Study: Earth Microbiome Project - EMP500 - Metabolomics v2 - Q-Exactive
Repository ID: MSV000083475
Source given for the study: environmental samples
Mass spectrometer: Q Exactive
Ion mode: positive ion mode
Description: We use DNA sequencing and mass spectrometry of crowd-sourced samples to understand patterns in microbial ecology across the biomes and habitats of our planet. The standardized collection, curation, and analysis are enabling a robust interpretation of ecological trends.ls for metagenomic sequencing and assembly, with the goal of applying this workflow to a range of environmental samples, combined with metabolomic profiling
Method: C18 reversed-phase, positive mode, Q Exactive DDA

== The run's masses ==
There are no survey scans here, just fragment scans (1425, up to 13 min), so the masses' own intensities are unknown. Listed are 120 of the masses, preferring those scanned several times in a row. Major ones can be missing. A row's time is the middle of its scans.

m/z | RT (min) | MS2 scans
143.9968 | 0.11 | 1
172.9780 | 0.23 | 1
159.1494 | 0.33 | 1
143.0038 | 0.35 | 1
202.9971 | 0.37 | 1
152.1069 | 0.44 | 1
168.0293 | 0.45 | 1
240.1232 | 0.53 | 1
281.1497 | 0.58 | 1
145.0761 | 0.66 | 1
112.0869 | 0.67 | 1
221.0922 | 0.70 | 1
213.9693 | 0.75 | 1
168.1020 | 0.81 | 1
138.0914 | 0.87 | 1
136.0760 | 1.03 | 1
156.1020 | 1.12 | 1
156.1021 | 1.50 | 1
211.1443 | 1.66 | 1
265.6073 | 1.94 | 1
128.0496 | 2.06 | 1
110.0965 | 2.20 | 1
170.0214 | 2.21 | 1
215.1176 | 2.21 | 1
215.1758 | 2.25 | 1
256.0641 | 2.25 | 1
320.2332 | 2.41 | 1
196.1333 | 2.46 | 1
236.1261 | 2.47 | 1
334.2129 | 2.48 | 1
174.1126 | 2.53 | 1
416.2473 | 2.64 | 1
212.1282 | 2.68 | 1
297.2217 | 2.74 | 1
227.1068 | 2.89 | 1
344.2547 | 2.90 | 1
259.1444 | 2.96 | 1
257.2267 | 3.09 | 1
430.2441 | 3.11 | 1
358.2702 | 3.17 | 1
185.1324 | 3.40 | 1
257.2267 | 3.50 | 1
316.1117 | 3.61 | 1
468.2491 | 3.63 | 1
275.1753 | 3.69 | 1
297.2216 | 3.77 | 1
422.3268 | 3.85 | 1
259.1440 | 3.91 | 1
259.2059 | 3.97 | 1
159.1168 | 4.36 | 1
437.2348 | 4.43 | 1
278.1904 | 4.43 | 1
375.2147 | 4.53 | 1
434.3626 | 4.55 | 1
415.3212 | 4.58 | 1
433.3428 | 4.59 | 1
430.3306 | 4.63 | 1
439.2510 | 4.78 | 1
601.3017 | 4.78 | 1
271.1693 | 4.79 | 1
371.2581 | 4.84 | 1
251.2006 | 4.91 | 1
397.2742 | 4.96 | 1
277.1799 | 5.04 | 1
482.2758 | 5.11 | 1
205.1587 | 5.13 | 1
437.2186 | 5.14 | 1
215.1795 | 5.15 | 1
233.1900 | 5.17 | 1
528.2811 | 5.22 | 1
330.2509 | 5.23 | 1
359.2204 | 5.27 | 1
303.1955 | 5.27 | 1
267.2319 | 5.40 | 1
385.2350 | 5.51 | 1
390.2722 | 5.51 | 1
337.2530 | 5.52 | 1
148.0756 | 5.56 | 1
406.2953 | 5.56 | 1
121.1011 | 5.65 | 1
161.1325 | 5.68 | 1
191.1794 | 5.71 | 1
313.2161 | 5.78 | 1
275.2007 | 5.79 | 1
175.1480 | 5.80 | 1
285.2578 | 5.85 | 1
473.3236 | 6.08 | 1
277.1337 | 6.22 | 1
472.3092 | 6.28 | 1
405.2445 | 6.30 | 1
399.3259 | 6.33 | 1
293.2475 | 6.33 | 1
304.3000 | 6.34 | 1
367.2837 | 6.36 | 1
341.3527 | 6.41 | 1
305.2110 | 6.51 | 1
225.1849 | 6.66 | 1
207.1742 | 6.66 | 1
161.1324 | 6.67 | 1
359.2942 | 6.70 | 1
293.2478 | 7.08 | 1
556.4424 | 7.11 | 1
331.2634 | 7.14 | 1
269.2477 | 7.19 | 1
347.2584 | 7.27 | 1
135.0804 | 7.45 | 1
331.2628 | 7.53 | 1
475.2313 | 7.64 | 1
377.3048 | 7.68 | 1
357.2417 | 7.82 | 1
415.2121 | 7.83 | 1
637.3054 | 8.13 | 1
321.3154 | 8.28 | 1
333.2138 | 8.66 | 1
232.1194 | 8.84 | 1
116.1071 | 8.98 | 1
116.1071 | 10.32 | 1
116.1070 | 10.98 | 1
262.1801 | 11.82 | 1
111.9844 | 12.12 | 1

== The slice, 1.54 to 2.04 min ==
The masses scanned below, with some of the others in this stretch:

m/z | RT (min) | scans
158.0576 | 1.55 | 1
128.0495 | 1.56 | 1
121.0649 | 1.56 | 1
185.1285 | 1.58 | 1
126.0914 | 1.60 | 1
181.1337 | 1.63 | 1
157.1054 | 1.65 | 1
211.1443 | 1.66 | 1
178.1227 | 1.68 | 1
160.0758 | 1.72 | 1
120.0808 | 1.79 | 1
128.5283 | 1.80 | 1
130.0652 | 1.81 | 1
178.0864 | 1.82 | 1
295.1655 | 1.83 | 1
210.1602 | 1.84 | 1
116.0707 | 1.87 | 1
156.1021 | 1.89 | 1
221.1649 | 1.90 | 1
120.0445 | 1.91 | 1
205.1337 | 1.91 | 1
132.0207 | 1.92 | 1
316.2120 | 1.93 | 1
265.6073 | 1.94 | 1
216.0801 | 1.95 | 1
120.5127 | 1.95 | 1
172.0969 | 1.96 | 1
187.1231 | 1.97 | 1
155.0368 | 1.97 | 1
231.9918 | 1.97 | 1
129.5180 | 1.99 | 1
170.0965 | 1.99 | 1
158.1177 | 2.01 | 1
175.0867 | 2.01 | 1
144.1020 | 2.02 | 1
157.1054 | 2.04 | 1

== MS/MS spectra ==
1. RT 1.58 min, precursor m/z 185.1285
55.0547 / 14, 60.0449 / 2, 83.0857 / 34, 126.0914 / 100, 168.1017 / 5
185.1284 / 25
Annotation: Composition C9H17N2O2+; not identified further.

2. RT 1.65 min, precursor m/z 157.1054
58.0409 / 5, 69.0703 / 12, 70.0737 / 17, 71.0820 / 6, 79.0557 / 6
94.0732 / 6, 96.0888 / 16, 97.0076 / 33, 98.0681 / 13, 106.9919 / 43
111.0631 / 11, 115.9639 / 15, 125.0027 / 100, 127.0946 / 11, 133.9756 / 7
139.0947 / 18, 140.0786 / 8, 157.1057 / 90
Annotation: Tentative composition C8H14NO2+. What was isolated is the M+1 isotope of that ion.

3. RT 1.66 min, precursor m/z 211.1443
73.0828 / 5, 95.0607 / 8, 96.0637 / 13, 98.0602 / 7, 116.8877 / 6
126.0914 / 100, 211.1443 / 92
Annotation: Composition C11H19N2O2+; not identified further.
Candidates for C11H18N2O2 [M+H]+, with the chance of each:
0.28 1-[3-(2-oxopyrrolidin-1-yl)propyl]pyrrolidin-2-one, O=C1CCCN1CCCN1CCCC1=O
0.04 N-[3-(2-oxopyrrolidin-1-yl)propyl]but-2-enamide, CC=CC(=O)NCCCN1CCCC1=O
0.68 something else

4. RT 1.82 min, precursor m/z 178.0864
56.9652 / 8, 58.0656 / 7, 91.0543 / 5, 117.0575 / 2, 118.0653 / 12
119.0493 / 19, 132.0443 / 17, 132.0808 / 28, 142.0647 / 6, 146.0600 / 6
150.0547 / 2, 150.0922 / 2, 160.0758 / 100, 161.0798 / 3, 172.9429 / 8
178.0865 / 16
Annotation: C10H12NO2+; most likely C10H11NO2 as [M+H]+. No structure assigned.
Candidates for C10H11NO2 [M+H]+, with the chance of each:
0.06 3-(2-hydroxyethyl)-1,3-dihydroindol-2-one, O=C1Nc2ccccc2C1CCO
0.06 3-hydroxy-1,3,4,5-tetrahydro-1-benzazepin-2-one, O=C1Nc2ccccc2CCC1O
0.04 3a-Hydroxyfuroindoline, OC12CCOC1Nc1ccccc12
0.03 CC1c2ccccc2NC(=O)C1O (in silico)
0.81 something else

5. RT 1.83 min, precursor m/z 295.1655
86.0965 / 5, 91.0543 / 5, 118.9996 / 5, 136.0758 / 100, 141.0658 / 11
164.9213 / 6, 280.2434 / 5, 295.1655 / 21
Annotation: Assigned ions: 141.0658 C6H9N2O2+, 136.0758 C8H10NO+. [M+H]+ of C15H22N2O4: H-Tyr-Leu-OH, CC(C)CC(NC(=O)C(N)Cc1ccc(O)cc1)C(=O)O, or an isomer much like it.
Candidates for C15H22N2O4 [M+H]+, with the chance of each:
0.39 H-Tyr-Leu-OH, CC(C)CC(NC(=O)C(N)Cc1ccc(O)cc1)C(=O)O
0.09 H-Tyr-Ile-OH, CCC(C)C(NC(=O)C(N)Cc1ccc(O)cc1)C(=O)O
0.52 something else

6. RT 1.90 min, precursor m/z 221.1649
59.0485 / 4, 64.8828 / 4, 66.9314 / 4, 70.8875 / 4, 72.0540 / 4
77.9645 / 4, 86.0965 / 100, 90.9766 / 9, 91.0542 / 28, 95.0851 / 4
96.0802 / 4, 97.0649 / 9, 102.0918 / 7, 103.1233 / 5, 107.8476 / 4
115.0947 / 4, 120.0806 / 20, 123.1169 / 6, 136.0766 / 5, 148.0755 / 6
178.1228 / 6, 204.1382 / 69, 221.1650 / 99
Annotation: C13H21N2O+; most likely C13H20N2O as [M+H]+. No structure assigned. Likely class: Benzene and substituted derivatives.
Candidates for C13H20N2O [M+H]+, with the chance of each:
0.23 N-(5-aminopentyl)-2-phenylacetamide, NCCCCCNC(=O)Cc1ccccc1 (in silico)
0.77 something else

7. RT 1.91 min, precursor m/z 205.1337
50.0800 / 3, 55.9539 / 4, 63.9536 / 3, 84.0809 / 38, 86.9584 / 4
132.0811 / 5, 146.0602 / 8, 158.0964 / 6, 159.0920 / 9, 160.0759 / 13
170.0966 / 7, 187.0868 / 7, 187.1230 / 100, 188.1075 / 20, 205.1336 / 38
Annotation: C12H17N2O+; most likely C12H16N2O as [M+H]+. No structure assigned.
Candidates for C12H16N2O [M+H]+, with the chance of each:
0.19 (2-aminophenyl)-piperidin-2-ylmethanone, Nc1ccccc1C(=O)C1CCCCN1
0.81 something else

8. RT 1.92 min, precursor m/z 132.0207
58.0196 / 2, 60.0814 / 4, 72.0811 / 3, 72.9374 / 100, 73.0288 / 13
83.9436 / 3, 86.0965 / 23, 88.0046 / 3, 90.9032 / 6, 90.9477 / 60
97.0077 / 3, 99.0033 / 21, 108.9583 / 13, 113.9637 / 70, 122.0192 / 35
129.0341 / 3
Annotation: No annotation.

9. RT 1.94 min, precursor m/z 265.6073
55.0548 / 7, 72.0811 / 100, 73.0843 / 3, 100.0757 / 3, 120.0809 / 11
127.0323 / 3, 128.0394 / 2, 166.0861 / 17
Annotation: No annotation.

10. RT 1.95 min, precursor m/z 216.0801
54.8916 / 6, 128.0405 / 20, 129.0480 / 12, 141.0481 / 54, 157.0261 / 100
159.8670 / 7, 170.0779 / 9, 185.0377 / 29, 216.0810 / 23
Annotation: Composition C8H14N3O2S+; not identified further. Likely class: Carboxylic acids and derivatives. A better scan would help confirm this.

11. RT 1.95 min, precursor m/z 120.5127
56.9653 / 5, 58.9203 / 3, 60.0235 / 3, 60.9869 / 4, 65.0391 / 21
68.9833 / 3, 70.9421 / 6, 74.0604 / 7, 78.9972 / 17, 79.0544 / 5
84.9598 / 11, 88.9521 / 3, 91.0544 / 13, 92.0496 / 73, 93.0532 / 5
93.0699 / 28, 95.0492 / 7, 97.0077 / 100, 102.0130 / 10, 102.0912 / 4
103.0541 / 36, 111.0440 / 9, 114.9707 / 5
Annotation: No annotation.

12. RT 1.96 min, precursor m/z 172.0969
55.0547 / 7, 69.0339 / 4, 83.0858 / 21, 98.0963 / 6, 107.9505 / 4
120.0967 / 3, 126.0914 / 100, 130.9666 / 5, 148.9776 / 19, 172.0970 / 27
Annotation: C8H14NO3+; most likely C8H13NO3 as [M+H]+. No structure assigned.

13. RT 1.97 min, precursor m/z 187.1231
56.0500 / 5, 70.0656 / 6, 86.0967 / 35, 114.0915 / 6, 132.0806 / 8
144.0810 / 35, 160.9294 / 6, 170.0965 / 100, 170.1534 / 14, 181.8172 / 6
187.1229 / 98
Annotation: Composition C12H15N2+; not identified further.

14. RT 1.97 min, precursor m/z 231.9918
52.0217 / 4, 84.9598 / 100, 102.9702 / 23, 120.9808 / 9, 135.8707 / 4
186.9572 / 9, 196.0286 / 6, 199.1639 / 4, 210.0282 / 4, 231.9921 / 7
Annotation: Likely inorganic or metal-containing ion.

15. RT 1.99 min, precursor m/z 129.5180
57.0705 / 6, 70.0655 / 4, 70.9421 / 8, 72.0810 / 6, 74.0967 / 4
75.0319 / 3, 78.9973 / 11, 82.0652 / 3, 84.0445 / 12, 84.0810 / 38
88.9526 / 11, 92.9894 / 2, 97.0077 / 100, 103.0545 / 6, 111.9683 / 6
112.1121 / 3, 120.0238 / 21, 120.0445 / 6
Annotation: No confident match or formula.

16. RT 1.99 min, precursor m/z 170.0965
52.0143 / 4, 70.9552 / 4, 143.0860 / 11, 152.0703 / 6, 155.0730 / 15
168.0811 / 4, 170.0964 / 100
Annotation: Composition C12H12N+; not identified further.

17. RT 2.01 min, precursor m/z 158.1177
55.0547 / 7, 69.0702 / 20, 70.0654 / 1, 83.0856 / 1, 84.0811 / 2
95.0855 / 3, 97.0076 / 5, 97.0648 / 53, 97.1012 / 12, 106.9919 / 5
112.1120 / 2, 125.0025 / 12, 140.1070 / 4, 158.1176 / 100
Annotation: Composition C8H16NO2+; not identified further.

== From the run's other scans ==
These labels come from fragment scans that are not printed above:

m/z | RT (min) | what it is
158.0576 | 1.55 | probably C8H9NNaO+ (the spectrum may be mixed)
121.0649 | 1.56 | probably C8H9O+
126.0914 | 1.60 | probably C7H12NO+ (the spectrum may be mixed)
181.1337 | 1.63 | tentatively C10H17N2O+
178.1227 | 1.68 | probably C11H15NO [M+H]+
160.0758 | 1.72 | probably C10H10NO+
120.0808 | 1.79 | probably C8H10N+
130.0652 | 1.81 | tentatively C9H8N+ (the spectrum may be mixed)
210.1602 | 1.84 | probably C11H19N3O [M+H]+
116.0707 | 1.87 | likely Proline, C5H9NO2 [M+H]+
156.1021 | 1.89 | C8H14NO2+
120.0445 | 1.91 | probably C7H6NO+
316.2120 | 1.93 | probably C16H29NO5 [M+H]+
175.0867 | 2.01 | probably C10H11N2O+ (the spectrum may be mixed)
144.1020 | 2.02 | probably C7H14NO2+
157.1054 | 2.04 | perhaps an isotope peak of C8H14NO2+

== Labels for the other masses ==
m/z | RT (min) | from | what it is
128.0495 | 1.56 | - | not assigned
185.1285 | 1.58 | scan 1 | C9H17N2O2+
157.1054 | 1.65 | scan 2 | perhaps an isotope peak of C8H14NO2+
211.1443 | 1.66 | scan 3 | C11H19N2O2+
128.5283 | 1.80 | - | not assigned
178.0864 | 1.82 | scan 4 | probably C10H11NO2 [M+H]+
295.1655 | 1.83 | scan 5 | H-Tyr-Leu-OH or an isomer, C15H22N2O4 [M+H]+
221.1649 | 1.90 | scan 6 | probably C13H20N2O [M+H]+
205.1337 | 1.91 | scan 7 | probably C12H16N2O [M+H]+
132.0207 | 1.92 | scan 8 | not assigned
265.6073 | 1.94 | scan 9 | not assigned
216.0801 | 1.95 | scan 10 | probably C8H14N3O2S+
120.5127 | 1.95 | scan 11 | not assigned
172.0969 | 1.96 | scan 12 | probably C8H13NO3 [M+H]+
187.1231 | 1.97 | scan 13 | C12H15N2+
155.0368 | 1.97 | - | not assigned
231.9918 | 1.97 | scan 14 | probably an inorganic or metal-containing ion
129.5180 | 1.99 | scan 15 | not assigned
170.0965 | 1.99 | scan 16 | C12H12N+
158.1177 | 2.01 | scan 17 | C8H16NO2+